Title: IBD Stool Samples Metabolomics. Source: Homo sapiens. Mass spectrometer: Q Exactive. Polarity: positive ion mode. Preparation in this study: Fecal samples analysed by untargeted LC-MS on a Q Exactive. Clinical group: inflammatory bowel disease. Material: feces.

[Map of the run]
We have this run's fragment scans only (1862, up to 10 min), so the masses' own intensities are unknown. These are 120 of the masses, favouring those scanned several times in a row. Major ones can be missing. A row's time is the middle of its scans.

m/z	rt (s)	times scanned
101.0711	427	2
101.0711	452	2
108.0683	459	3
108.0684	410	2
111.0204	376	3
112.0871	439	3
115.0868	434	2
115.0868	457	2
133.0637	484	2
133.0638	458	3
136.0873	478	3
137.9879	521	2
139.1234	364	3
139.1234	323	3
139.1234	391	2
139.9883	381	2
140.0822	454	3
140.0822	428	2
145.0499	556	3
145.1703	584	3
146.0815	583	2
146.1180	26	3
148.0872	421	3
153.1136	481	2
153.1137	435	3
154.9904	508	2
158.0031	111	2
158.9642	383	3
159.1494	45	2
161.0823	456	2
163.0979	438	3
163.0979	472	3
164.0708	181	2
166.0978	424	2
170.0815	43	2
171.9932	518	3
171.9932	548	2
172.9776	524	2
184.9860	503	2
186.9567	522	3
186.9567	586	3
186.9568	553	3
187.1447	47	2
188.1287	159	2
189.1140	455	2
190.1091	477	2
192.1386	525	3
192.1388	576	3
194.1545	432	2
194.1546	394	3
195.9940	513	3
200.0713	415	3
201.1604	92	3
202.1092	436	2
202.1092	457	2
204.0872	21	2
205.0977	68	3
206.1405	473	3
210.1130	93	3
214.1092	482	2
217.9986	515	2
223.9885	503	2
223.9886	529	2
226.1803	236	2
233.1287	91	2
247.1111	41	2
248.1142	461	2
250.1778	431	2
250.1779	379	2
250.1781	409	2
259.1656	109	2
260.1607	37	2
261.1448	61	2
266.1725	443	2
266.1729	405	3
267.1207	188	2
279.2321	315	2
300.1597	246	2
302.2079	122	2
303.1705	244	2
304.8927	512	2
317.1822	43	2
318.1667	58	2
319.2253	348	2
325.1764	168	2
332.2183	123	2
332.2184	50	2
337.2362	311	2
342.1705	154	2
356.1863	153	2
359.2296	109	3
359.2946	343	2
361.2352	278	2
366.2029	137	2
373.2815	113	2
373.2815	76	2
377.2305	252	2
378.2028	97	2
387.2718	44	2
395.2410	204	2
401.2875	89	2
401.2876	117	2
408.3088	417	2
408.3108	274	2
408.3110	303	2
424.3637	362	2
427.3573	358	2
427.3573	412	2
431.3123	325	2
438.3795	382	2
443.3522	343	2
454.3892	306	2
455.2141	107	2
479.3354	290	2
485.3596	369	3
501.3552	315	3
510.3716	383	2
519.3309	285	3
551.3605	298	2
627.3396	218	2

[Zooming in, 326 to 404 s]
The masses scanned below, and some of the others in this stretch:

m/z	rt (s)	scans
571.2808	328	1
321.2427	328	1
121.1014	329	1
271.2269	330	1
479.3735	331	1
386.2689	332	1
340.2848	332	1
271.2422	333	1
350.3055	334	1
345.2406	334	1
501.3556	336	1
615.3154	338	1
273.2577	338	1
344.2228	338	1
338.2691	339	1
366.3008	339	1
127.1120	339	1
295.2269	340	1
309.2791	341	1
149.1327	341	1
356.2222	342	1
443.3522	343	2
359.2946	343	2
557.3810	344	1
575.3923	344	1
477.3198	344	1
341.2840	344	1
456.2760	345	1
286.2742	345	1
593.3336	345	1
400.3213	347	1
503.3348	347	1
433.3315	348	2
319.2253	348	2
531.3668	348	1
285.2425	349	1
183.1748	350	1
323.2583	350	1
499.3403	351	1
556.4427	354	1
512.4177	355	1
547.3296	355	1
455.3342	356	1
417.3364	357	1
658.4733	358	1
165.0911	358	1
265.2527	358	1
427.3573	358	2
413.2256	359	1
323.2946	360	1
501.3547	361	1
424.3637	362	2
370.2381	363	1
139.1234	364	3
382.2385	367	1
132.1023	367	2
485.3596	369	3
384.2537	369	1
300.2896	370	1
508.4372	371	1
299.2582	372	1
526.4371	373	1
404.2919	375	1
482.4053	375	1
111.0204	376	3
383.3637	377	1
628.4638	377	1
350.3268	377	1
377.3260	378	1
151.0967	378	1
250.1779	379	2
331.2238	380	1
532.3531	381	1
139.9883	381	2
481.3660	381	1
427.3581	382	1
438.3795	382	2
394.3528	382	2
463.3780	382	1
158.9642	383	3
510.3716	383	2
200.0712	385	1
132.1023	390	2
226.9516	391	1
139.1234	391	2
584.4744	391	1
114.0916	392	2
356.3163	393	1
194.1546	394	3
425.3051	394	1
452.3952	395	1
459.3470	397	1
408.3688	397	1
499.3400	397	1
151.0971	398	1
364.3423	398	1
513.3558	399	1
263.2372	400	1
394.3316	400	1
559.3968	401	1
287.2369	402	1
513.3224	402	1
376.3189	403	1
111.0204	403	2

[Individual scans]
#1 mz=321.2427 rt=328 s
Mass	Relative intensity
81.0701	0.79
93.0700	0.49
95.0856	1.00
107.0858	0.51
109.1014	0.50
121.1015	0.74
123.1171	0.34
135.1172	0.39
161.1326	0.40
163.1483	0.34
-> Ion formula C20H33O3+; adduct and structure open. (p = 1.00).
Peak assignments:
  81.0701 C6H9+
  93.0700 C7H9+
  95.0856 C7H11+
  107.0858 C8H11+
  109.1014 C8H13+
  121.1015 C9H13+
  123.1171 C9H15+
  135.1172 C10H15+
  161.1326 C12H17+
  163.1483 C12H19+

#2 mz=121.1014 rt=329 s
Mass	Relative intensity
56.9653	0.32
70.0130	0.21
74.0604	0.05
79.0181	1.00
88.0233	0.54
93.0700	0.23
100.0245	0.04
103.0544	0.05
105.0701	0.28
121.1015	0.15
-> Ion formula C9H13+; adduct and structure open. May be an in-source fragment. Some main peaks are unassigned, so the spectrum may be mixed.

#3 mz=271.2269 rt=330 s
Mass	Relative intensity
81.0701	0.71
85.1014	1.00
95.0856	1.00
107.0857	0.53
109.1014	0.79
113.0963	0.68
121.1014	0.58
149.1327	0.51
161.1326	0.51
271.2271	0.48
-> Ion C16H31O3+, likely [M+H]+ of C16H30O3; structure open. (p = 0.93). Likely class: Fatty Acyls.
Peak assignments:
  81.0701 C6H9+
  85.1014 C6H13+
  95.0856 C7H11+
  107.0857 C8H11+
  109.1014 C8H13+
  113.0963 C7H13O+
  121.1014 C9H13+
  149.1327 C11H17+
  271.2271 C16H31O3+ (precursor)

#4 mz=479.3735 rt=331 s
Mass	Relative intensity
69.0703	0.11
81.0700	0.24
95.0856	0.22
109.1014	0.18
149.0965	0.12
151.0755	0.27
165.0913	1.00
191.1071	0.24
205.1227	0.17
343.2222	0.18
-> Ion C29H51O5+, likely [M+H]+ of C29H50O5; structure open. (p = 0.93). Likely class: Prenol lipids.
Peak assignments:
  69.0703 C5H9+
  81.0700 C6H9+
  95.0856 C7H11+
  109.1014 C8H13+
  149.0965 C10H13O+
  151.0755 C9H11O2+
  165.0913 C10H13O2+
  191.1071 C12H15O2+
  205.1227 C13H17O2+

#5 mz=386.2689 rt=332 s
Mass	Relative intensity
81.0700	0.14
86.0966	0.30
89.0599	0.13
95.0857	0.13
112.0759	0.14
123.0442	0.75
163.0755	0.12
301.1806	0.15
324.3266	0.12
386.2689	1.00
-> Best ion formula, uncertain: C24H36NO3+. (p = 0.76).
Peak assignments:
  81.0700 C6H9+
  86.0966 C5H12N+
  95.0857 C7H11+
  112.0759 C6H10NO+
  123.0442 C7H7O2+
  163.0755 C10H11O2+
  301.1806 C19H25O3+ (loss of C5H11N)
  386.2689 C24H36NO3+ (precursor)

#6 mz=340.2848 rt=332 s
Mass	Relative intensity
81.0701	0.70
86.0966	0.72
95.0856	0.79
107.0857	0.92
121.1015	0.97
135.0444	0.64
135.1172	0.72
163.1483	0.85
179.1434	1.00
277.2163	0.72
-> Ion formula C20H38NO3+; adduct and structure open. (p = 1.00).
Peak assignments:
  81.0701 C6H9+
  95.0856 C7H11+
  107.0857 C8H11+
  121.1015 C9H13+
  135.0444 C8H7O2+
  135.1172 C10H15+
  163.1483 C12H19+
  179.1434 C12H19O+
  277.2163 C18H29O2+

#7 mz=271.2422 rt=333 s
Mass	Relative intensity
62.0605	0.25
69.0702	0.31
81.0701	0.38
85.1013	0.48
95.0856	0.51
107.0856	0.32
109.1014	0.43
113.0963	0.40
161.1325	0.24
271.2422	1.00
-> Ion formula C20H31+; adduct and structure open. (p = 1.00).
Peak assignments:
  69.0702 C5H9+
  81.0701 C6H9+
  85.1013 C6H13+
  95.0856 C7H11+
  107.0856 C8H11+
  109.1014 C8H13+
  161.1325 C12H17+
  271.2422 C20H31+ (precursor)

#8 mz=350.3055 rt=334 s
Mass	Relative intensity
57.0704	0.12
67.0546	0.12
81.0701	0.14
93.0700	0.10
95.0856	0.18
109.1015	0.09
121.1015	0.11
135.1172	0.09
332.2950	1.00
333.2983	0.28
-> Ion formula C22H40NO2+; adduct and structure open. (p = 1.00).
Peak assignments:
  57.0704 C4H9+
  67.0546 C5H7+
  81.0701 C6H9+
  93.0700 C7H9+
  95.0856 C7H11+
  109.1015 C8H13+
  121.1015 C9H13+
  135.1172 C10H15+
  332.2950 C22H38NO+ (loss of H2O)

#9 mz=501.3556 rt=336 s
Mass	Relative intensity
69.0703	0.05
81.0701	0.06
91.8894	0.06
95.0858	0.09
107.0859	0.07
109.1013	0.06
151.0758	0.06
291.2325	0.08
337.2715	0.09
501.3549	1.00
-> Appears at about the same time as scan 4, and together they fit one molecule, C29H50O5, as [M+H]+ there and [M+Na]+ here. The ion is then C29H50NaO5+.
Peak assignments:
  69.0703 C5H9+
  81.0701 C6H9+
  95.0858 C7H11+
  107.0859 C8H11+
  109.1013 C8H13+
  151.0758 C9H11O2+
  291.2325 C19H31O2+
  337.2715 C19H38NaO3+
  501.3549 C29H50NaO5+ (precursor)

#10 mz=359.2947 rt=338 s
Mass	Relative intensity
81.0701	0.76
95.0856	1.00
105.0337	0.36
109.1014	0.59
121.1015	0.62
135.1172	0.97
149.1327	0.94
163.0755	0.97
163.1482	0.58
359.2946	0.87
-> [M+H-H2O]+ of Lithocholic acid (C24H40O3); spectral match. CC(CCC(=O)O)C1CCC2C3CCC4CC(O)CCC4(C)C3CCC12C.
Peak assignments:
  81.0701 C6H9+
  95.0856 C7H11+
  109.1014 C8H13+
  121.1015 C9H13+
  135.1172 C10H15+
  149.1327 C11H17+
  163.1482 C12H19+
  359.2946 C24H39O2+ (precursor)

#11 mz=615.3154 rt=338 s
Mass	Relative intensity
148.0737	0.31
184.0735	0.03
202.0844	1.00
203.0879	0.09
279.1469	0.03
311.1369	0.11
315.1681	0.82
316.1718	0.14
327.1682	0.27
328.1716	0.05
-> Ion C33H44N4NaO6+, likely [M+Na]+ of C33H44N4O6; structure open. (p = 0.97).
Peak assignments:
  148.0737 C7H11NNaO+
  202.0844 C10H13NNaO2+
  311.1369 C16H20N2NaO3+
Ranked candidates for C33H44N4O6 [M+Na]+:
  C=CC1=C(C)C(Cc2[nH]c(CC3=C(CCC(=O)O)C(C)C(=CC4NC(=O)C(C)C4CC)N3)c(CCC(=O)O)c2C)NC1=O, p=0.14
  other, p=0.86

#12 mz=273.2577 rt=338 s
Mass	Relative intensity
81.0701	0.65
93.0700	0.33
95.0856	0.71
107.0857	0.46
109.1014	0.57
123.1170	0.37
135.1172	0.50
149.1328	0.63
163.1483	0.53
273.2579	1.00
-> Ion formula C20H33+; adduct and structure open. (p = 1.00).
Peak assignments:
  81.0701 C6H9+
  93.0700 C7H9+
  95.0856 C7H11+
  107.0857 C8H11+
  109.1014 C8H13+
  123.1170 C9H15+
  135.1172 C10H15+
  149.1328 C11H17+
  163.1483 C12H19+
  273.2579 C20H33+ (precursor)

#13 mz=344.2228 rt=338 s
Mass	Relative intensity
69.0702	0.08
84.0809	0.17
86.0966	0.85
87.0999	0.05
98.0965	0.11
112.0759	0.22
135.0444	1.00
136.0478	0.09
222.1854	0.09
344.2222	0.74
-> Level 2: Piperolein B | C21H29NO3 | [M+H]+ | O=C(CCCCCCC=Cc1ccc2c(c1)OCO2)N1CCCCC1 Isomers are not excluded.
Peak assignments:
  69.0702 C5H9+
  84.0809 C5H10N+ tetrahydropyridinium (piperidine type)
  86.0966 C5H12N+ (piece *N1CCCCC1)
  98.0965 C6H12N+
  112.0759 C6H10NO+ (piece *C(=O)N1CCCCC1)
  135.0444 C8H7O2+
  222.1854 C14H24NO+ (piece *C=CCCCCCCC(=O)N1CCCCC1)
  344.2222 C21H30NO3+ (precursor)

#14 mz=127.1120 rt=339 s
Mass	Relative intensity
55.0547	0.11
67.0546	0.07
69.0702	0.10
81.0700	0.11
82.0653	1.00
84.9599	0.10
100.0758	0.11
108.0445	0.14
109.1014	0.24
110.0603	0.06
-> Ion C8H15O+, likely [M+H]+ of C8H14O; structure open. Some main peaks are unassigned, so the spectrum may be mixed.

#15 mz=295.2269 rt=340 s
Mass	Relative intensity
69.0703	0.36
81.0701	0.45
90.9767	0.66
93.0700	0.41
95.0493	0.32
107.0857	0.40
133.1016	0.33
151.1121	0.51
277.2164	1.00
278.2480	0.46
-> Ion C18H31O3+, likely [M+H]+ of C18H30O3; structure open. (p = 0.87). Likely class: Fatty Acyls.
Peak assignments:
  69.0703 C5H9+
  81.0701 C6H9+
  93.0700 C7H9+
  95.0493 C6H7O+
  107.0857 C8H11+
  133.1016 C10H13+
  151.1121 C10H15O+
  277.2164 C18H29O2+ (loss of H2O)

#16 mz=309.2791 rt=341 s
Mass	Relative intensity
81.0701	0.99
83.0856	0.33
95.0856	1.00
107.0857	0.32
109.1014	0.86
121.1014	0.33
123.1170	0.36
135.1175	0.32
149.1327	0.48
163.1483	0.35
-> Ion formula C20H37O2+; adduct and structure open. (p = 1.00). Likely class: Fatty Acyls.
Peak assignments:
  81.0701 C6H9+
  83.0856 C6H11+
  95.0856 C7H11+
  107.0857 C8H11+
  109.1014 C8H13+
  121.1014 C9H13+
  123.1170 C9H15+
  135.1175 C10H15+
  149.1327 C11H17+
  163.1483 C12H19+

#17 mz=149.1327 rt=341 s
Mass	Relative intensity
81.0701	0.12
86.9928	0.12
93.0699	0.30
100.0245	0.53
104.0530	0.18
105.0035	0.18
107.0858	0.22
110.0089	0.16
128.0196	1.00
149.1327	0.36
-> Best ion formula, uncertain: C11H17+. May be an in-source fragment. Some main peaks are unassigned, so the spectrum may be mixed.

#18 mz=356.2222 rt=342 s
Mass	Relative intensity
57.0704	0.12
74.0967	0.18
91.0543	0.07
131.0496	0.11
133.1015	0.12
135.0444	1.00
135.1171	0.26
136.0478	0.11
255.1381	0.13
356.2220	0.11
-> Ion formula C22H30NO3+; adduct and structure open. (p = 1.00).
Peak assignments:
  57.0704 C4H9+
  74.0967 C4H12N+
  91.0543 C7H7+
  131.0496 C9H7O+
  133.1015 C10H13+
  135.0444 C8H7O2+
  135.1171 C10H15+
  255.1381 C17H19O2+
  356.2220 C22H30NO3+ (precursor)

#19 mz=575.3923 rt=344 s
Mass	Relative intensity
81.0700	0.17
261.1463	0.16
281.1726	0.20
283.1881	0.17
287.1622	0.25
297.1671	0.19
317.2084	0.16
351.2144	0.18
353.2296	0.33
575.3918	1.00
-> Best ion formula, uncertain: C32H56NaO7+. (p = 0.55).
Peak assignments:
  81.0700 C6H9+
  261.1463 C14H22NaO3+
  281.1726 C14H26NaO4+
  283.1881 C14H28NaO4+
  287.1622 C16H24NaO3+
  297.1671 C14H26NaO5+
  317.2084 C18H30NaO3+
  351.2144 C18H32NaO5+
  353.2296 C18H34NaO5+
  575.3918 C32H56NaO7+ (precursor)

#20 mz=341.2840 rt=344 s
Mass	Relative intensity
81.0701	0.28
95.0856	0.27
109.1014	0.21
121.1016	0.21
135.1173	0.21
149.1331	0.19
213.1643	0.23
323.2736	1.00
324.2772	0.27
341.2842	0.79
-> Appears at about the same time as scan 10, and the two masses fit one molecule, C24H40O3, as [M+H-H2O]+ there and [M+H-2H2O]+ here. So this ion is probably C24H37O+.
Peak assignments:
  81.0701 C6H9+
  95.0856 C7H11+
  109.1014 C8H13+
  121.1016 C9H13+
  135.1173 C10H15+
  149.1331 C11H17+
  213.1643 C16H21+
  323.2736 C24H35+ (loss of H2O)
  341.2842 C24H37O+ (precursor)

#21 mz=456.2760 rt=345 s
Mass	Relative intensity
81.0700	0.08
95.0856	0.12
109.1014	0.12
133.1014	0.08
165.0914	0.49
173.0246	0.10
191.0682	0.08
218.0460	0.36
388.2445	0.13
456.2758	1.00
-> Ion C22H43NNaO5S+, likely [M+Na]+ of C22H43NO5S; structure open. This ion alone may not settle the call. (p = 0.78).
Peak assignments:
  81.0700 C6H9+
  95.0856 C7H11+
  109.1014 C8H13+
  133.1014 C10H13+
  165.0914 C10H13O2+
  456.2758 C22H43NNaO5S+ (precursor)

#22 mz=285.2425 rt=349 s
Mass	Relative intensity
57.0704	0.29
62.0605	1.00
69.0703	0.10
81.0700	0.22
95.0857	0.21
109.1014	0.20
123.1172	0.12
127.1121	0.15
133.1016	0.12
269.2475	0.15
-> Ion formula C17H33O3+; adduct and structure open. (p = 0.99).
Peak assignments:
  57.0704 C4H9+
  69.0703 C5H9+
  81.0700 C6H9+
  95.0857 C7H11+
  109.1014 C8H13+
  123.1172 C9H15+
  127.1121 C8H15O+
  133.1016 C10H13+

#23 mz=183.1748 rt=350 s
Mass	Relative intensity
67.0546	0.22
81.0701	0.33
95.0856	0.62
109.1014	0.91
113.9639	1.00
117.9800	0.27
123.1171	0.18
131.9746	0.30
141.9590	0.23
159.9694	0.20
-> Ion C12H23O+, likely [M+H]+ of C12H22O; structure open. (p = 0.93).
Peak assignments:
  67.0546 C5H7+
  81.0701 C6H9+
  95.0856 C7H11+ (loss of C5H12O)
  109.1014 C8H13+ (loss of C4H10O)
  123.1171 C9H15+ (loss of C3H8O)

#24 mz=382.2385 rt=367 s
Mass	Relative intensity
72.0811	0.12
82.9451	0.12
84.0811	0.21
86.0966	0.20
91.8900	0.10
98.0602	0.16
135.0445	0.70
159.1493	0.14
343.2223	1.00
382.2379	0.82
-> Ion C24H32NO3+, likely [M+H]+ of C24H31NO3; structure open. (p = 0.86).
Peak assignments:
  72.0811 C4H10N+
  84.0811 C5H10N+
  86.0966 C5H12N+
  98.0602 C5H8NO+
  135.0445 C8H7O2+
  382.2379 C24H32NO3+ (precursor)
Ranked candidates for C24H31NO3 [M+H]+:
  O=C(C=CC=CCCCCCCC=Cc1ccc2c(c1)OCO2)N1CCCC1, p=0.44
  CC(C)CNC(=O)C=CC=CC=CCCCCC=Cc1ccc2c(c1)OCO2 (in silico), p=0.06
  other, p=0.50

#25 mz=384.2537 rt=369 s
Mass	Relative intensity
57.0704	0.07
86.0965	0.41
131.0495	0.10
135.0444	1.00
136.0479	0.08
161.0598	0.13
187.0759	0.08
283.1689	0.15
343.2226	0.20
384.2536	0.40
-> C24H33NO3, seen as [M+H]+. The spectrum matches guineensine, CC(C)CNC(=O)C=CC=CCCCCCCC=Cc1ccc2c(c1)OCO2 (MSI level 2). The spectrum does not place double bonds or branches.
Peak assignments:
  57.0704 C4H9+
  86.0965 C5H12N+
  131.0495 C9H7O+
  135.0444 C8H7O2+
  161.0598 C10H9O2+
  187.0759 C12H11O2+
  283.1689 C19H23O2+
  384.2536 C24H34NO3+ (precursor)

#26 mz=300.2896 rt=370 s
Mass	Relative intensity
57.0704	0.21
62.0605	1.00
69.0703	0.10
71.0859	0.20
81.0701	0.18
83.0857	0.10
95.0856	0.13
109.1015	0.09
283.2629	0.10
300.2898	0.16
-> Lipid: NAE 16:0 (C18H37NO2, [M+H]+). Branching and the place of the chain on the backbone are not determined.
Peak assignments:
  57.0704 C4H9+
  62.0605 C2H8NO+
  69.0703 C5H9+
  71.0859 C5H11+
  81.0701 C6H9+
  83.0857 C6H11+
  95.0856 C7H11+
  109.1015 C8H13+
  283.2629 C18H35O2+ (loss of NH3)
  300.2898 C18H38NO2+ (precursor)

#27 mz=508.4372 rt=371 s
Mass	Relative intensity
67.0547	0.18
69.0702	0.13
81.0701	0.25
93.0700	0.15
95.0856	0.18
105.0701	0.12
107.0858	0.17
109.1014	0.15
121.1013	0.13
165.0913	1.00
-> Best ion formula, uncertain: C31H58NO4+. (p = 0.53).
Peak assignments:
  67.0547 C5H7+
  69.0702 C5H9+
  81.0701 C6H9+
  93.0700 C7H9+
  95.0856 C7H11+
  105.0701 C8H9+
  107.0858 C8H11+
  109.1014 C8H13+
  121.1013 C9H13+
  165.0913 C10H13O2+

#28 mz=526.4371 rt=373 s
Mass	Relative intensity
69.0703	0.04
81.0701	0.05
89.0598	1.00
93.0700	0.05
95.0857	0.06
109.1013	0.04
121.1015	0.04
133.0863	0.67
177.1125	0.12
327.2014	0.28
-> Low-mass fragments fit 133.0863 C6H13O3+, 95.0857 C7H11+, 89.0598 C4H9O2+. No confident formula. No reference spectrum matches.

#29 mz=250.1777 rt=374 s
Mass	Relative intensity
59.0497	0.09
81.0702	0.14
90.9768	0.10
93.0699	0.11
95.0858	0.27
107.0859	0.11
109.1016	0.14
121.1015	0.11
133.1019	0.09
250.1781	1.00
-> Ion formula C13H25NNaO2+; adduct and structure open. This ion alone may not settle the call. (p = 0.98).
Peak assignments:
  59.0497 C3H7O+
  81.0702 C6H9+
  93.0699 C7H9+
  95.0858 C7H11+
  107.0859 C8H11+
  109.1016 C8H13+
  121.1015 C9H13+
  133.1019 C10H13+
  250.1781 C13H25NNaO2+ (precursor)

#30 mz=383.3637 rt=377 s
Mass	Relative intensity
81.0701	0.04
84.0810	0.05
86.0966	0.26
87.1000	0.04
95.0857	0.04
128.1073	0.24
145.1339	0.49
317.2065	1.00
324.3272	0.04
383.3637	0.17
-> Ion C23H47N2O2+, likely [M+H]+ of C23H46N2O2; structure open.

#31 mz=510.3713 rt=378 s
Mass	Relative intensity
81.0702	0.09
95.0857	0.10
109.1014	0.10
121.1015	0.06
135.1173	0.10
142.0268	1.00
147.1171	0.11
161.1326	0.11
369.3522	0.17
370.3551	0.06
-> Level 2: C29H52NO4P | [M+H]+ | CC(C)CCCC(C)C1CCC2C3CC=C4CC(OP(=O)(O)OCCN)CCC4(C)C3CCC12C.
Peak assignments:
  81.0702 C6H9+
  95.0857 C7H11+
  109.1014 C8H13+
  121.1015 C9H13+
  135.1173 C10H15+
  142.0268 C2H9NO4P+
  147.1171 C11H15+
  161.1326 C12H17+
  369.3522 C27H45+ (piece *C1CCC2(C)C(=CCC3C2CCC2(C)C(C(C)CCCC(C)C)CCC32)C1)

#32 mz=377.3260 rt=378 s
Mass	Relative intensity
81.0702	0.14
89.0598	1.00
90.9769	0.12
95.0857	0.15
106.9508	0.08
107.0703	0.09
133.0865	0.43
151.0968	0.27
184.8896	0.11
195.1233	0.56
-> Ion C21H45O5+, likely [M+H]+ of C21H44O5; structure open. (p = 0.94).
Peak assignments:
  81.0702 C6H9+
  95.0857 C7H11+
  107.0703 C4H11O3+
  151.0968 C6H15O4+
  195.1233 C8H19O5+
Ranked candidates for C21H44O5 [M+H]+:
  2-[2-[2-(2-tridecoxyethoxy)ethoxy]ethoxy]ethanol, CCCCCCCCCCCCCOCCOCCOCCOCCO, p=0.46
  2-[2-[2-[2-(11-methyldodecoxy)ethoxy]ethoxy]ethoxy]ethanol, CC(C)CCCCCCCCCCOCCOCCOCCOCCO, p=0.03
  other, p=0.51

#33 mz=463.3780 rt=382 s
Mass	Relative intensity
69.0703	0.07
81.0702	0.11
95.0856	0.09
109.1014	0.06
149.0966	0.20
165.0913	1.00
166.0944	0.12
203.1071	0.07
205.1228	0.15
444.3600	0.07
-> Ion C29H51O4+, likely [M+H]+ of C29H50O4; structure open. (p = 0.91).
Peak assignments:
  69.0703 C5H9+
  81.0702 C6H9+
  95.0856 C7H11+
  109.1014 C8H13+
  149.0966 C10H13O+
  165.0913 C10H13O2+
  203.1071 C13H15O2+
  205.1228 C13H17O2+
Ranked candidates for C29H50O4 [M+H]+:
  Cc1c(C)c2c(c(C)c1O)CCC(C)(CCCC(C)CCCC(C)(O)CCCC(C)(C)O)O2, p=0.18
  Cc1c(C)c2c(c(C)c1O)CCC(C)(CCCC(C)CC(O)CC(C)CCCC(C)(C)O)O2, p=0.05
  CC1=C(C)C(=O)C(CCC(C)(O)CCCC(C)CCCC(C)CCCC(C)CO)=C(C)C1=O, p=0.05
  other, p=0.72

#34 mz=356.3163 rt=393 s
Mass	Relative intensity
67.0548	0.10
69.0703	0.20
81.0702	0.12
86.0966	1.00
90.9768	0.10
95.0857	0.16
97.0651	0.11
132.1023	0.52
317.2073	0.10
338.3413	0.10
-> Ion C21H42NO3+, likely [M+H]+ of C21H41NO3; structure open. (p = 0.83).
Peak assignments:
  67.0548 C5H7+
  69.0703 C5H9+
  81.0702 C6H9+
  86.0966 C5H12N+
  95.0857 C7H11+
  97.0651 C6H9O+
  132.1023 C6H14NO2+
Ranked candidates for C21H41NO3 [M+H]+:
  3-methyl-2-(pentadecanoylamino)pentanoic acid, CCCCCCCCCCCCCCC(=O)NC(C(=O)O)C(C)CC, p=0.13
  4-methyl-2-(pentadecanoylamino)pentanoic acid, CCCCCCCCCCCCCCC(=O)NC(CC(C)C)C(=O)O (in silico), p=0.03
  other, p=0.84

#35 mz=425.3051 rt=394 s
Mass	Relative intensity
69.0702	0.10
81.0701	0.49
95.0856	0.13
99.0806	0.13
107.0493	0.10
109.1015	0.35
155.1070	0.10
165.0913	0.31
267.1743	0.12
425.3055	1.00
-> Ion formula C28H41O3+; adduct and structure open. (p = 1.00). Likely class: Steroids and steroid derivatives.
Peak assignments:
  69.0702 C5H9+
  81.0701 C6H9+
  95.0856 C7H11+
  99.0806 C6H11O+
  107.0493 C7H7O+
  109.1015 C8H13+
  155.1070 C9H15O2+
  165.0913 C10H13O2+
  267.1743 C19H23O+
  425.3055 C28H41O3+ (precursor)

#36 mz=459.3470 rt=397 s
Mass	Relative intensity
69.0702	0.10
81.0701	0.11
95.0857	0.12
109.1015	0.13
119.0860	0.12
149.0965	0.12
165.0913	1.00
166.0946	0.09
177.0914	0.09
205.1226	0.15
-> Ion formula C29H47O4+; adduct and structure open. (p = 1.00).
Peak assignments:
  69.0702 C5H9+
  81.0701 C6H9+
  95.0857 C7H11+
  109.1015 C8H13+
  119.0860 C9H11+
  149.0965 C10H13O+
  165.0913 C10H13O2+
  177.0914 C11H13O2+
  205.1226 C13H17O2+

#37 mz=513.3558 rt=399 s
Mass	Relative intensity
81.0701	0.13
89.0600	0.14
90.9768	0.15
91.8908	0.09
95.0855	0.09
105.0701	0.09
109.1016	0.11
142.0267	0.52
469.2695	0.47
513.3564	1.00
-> Best ion formula, uncertain: C30H50NaO5+. This ion alone may not settle the call. (p = 0.73).
Peak assignments:
  81.0701 C6H9+
  95.0855 C7H11+
  105.0701 C8H9+
  109.1016 C8H13+
  142.0267 C6H6O4+•
  513.3564 C30H50NaO5+ (precursor)

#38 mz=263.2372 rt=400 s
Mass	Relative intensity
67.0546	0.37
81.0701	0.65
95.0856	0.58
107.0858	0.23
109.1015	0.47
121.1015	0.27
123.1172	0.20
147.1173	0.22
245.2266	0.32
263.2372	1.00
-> Ion formula C18H31O+; adduct and structure open. (p = 1.00).
Peak assignments:
  67.0546 C5H7+
  81.0701 C6H9+
  95.0856 C7H11+
  107.0858 C8H11+
  109.1015 C8H13+
  121.1015 C9H13+
  123.1172 C9H15+
  147.1173 C11H15+
  245.2266 C18H29+ (loss of H2O)
  263.2372 C18H31O+ (precursor)

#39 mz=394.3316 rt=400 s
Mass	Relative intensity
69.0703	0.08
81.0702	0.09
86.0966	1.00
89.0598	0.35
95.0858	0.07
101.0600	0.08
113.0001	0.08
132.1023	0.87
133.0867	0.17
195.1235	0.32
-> Ion C24H44NO3+, likely [M+H]+ of C24H43NO3; structure open. (p = 0.93).
Peak assignments:
  69.0703 C5H9+
  81.0702 C6H9+
  86.0966 C5H12N+
  95.0858 C7H11+
  101.0600 C5H9O2+
  132.1023 C6H14NO2+

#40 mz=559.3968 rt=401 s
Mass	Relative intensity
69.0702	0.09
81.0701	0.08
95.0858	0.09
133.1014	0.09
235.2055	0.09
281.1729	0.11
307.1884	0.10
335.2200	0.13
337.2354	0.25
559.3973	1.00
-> Low-mass fragments fit 133.1014 C10H13+, 95.0858 C7H11+, 81.0701 C6H9+, 69.0702 C5H9+. No confident formula. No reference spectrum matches.

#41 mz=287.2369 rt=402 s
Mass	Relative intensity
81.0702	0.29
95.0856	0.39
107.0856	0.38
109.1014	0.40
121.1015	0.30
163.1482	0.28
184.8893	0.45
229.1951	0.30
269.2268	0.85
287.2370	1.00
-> Ion formula C20H31O+; adduct and structure open. (p = 1.00).
Peak assignments:
  81.0702 C6H9+
  95.0856 C7H11+
  107.0856 C8H11+
  109.1014 C8H13+
  121.1015 C9H13+
  163.1482 C12H19+
  229.1951 C17H25+ (loss of C3H6O)
  269.2268 C20H29+ (loss of H2O)
  287.2370 C20H31O+ (precursor)
Ranked candidates for C20H32O2 [M+H-H2O]+:
  mestanolone, CC12CCC(=O)CC1CCC1C2CCC2(C)C1CCC2(C)O, p=0.15
  other, p=0.85

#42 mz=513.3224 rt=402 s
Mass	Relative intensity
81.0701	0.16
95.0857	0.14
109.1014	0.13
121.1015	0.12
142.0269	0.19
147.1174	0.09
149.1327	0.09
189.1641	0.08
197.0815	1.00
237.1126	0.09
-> Ion C31H45O6+, likely [M+H]+ of C31H44O6; structure open. A better scan would help confirm this. (p = 0.72).
Peak assignments:
  81.0701 C6H9+
  95.0857 C7H11+
  109.1014 C8H13+
  121.1015 C9H13+
  142.0269 C6H6O4+•
  147.1174 C11H15+
  149.1327 C11H17+
  189.1641 C14H21+
  197.0815 C10H13O4+
  237.1126 C13H17O4+

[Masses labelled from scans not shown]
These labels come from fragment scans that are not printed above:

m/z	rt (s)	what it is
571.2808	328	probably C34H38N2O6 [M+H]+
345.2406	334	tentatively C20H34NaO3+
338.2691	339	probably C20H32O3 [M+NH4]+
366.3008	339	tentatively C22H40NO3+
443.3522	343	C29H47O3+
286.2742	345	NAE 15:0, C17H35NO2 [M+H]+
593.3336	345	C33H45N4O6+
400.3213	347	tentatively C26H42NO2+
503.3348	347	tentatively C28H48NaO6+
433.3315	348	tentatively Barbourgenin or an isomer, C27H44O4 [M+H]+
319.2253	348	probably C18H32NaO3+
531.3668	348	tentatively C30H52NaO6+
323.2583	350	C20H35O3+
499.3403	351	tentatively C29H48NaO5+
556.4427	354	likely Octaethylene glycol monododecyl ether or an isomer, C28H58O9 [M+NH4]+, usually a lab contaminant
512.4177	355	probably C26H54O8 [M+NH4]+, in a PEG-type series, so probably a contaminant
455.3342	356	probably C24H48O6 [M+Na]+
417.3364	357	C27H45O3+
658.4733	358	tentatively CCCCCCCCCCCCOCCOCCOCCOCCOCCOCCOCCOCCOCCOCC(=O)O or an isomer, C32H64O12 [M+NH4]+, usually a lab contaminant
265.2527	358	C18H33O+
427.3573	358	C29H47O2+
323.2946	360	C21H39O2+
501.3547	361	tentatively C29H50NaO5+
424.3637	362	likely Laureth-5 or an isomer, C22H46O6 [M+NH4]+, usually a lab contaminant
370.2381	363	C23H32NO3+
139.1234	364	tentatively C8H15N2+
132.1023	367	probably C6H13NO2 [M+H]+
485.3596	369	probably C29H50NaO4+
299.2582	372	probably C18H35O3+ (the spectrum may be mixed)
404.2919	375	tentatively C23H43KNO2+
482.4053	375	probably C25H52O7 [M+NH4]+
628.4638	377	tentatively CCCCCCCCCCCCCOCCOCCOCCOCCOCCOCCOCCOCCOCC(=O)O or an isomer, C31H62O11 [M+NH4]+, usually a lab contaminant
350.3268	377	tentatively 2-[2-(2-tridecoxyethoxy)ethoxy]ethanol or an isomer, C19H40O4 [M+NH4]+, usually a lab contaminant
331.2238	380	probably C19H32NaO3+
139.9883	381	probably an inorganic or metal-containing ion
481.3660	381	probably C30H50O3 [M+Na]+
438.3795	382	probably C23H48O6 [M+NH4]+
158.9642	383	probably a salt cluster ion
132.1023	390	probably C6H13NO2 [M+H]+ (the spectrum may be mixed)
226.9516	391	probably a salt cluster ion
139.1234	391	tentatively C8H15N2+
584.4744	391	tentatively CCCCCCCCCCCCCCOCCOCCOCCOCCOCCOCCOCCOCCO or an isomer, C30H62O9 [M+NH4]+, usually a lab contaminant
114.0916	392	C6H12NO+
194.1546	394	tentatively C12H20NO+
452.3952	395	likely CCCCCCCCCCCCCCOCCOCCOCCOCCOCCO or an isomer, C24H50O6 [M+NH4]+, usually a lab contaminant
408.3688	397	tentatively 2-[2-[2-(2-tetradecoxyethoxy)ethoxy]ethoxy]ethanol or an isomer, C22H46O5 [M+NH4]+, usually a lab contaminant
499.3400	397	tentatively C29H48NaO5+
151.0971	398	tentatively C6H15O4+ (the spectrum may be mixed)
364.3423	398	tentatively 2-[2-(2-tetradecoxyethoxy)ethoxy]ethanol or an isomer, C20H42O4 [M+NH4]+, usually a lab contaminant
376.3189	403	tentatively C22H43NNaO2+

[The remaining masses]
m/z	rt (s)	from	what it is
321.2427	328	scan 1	C20H33O3+
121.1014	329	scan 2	probably C9H13+ (the spectrum may be mixed)
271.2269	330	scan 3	probably C16H30O3 [M+H]+
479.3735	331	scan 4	probably C29H50O5 [M+H]+
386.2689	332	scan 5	tentatively C24H36NO3+
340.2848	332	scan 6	C20H38NO3+
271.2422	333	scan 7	C20H31+
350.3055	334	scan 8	C22H40NO2+
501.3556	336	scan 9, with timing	probably [M+Na]+ of the molecule that gives 479.3735 (C29H50O5)
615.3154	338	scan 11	probably C33H44N4O6 [M+Na]+
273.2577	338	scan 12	C20H33+
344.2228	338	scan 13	putatively Piperolein B, C21H29NO3 [M+H]+
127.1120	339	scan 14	probably C8H14O [M+H]+ (the spectrum may be mixed)
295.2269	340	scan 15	probably C18H30O3 [M+H]+
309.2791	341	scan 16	C20H37O2+
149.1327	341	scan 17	tentatively C11H17+ (the spectrum may be mixed)
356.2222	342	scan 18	C22H30NO3+
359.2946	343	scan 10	putatively Lithocholic acid, C24H40O3 [M+H-H2O]+
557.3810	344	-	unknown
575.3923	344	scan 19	tentatively C32H56NaO7+
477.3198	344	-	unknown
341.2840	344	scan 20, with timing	probably [M+H-2H2O]+ of the molecule that gives 359.2946 (putatively Lithocholic acid)
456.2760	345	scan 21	probably C22H43NO5S [M+Na]+
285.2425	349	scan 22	C17H33O3+
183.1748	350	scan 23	probably C12H22O [M+H]+
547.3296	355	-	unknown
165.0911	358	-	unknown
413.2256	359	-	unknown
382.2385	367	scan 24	probably C24H31NO3 [M+H]+
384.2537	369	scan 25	putatively guineensine or an isomer, C24H33NO3 [M+H]+
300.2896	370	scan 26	NAE 16:0, C18H37NO2 [M+H]+
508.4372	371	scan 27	tentatively C31H58NO4+
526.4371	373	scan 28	unknown
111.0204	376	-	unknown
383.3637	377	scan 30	probably C23H46N2O2 [M+H]+
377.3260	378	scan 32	probably C21H44O5 [M+H]+
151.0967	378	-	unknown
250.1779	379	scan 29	probably C13H25NNaO2+
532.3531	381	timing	probably [M+Na]+ of the molecule that gives 510.3716 (C29H52NO4P)
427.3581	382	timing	probably [M+H-2H2O]+ of the molecule that gives 463.3780 (C29H50O4)
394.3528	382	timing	probably [M+NH4]+ of the molecule that gives 377.3260 (C21H44O5)
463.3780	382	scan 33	probably C29H50O4 [M+H]+
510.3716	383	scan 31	putatively CC(C)CCCC(C)C1CCC2C3CC=C4CC(OP(=O)(O)OCCN)CCC4(C)C3CCC12C, C29H52NO4P [M+H]+
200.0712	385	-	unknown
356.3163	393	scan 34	probably C21H41NO3 [M+H]+
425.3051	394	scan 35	C28H41O3+
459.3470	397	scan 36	C29H47O4+
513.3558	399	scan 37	tentatively C30H50NaO5+
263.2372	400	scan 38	C18H31O+
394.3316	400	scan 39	probably C24H43NO3 [M+H]+
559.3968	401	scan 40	unknown
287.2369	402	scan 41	C20H31O+
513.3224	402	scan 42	probably C31H44O6 [M+H]+
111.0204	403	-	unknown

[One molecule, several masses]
- At 331 s, 2 masses probably come from one molecule, C29H50O5: 479.3735 [M+H]+ and 501.3556 [M+Na]+.
- At 343 s, 2 masses probably come from one molecule, putatively Lithocholic acid (C24H40O3): 359.2946 [M+H-H2O]+ and 341.2840 [M+H-2H2O]+.
- At 378 s, 2 masses probably come from one molecule, C21H44O5: 377.3260 [M+H]+ and 394.3528 [M+NH4]+.
- At 382 s, 2 masses probably come from one molecule, C29H50O4: 463.3780 [M+H]+ and 427.3581 [M+H-2H2O]+.
- At 383 s, 2 masses probably come from one molecule, putatively CC(C)CCCC(C)C1CCC2C3CC=C4CC(OP(=O)(O)OCCN)CCC4(C)C3CCC12C (C29H52NO4P): 510.3716 [M+H]+ and 532.3531 [M+Na]+.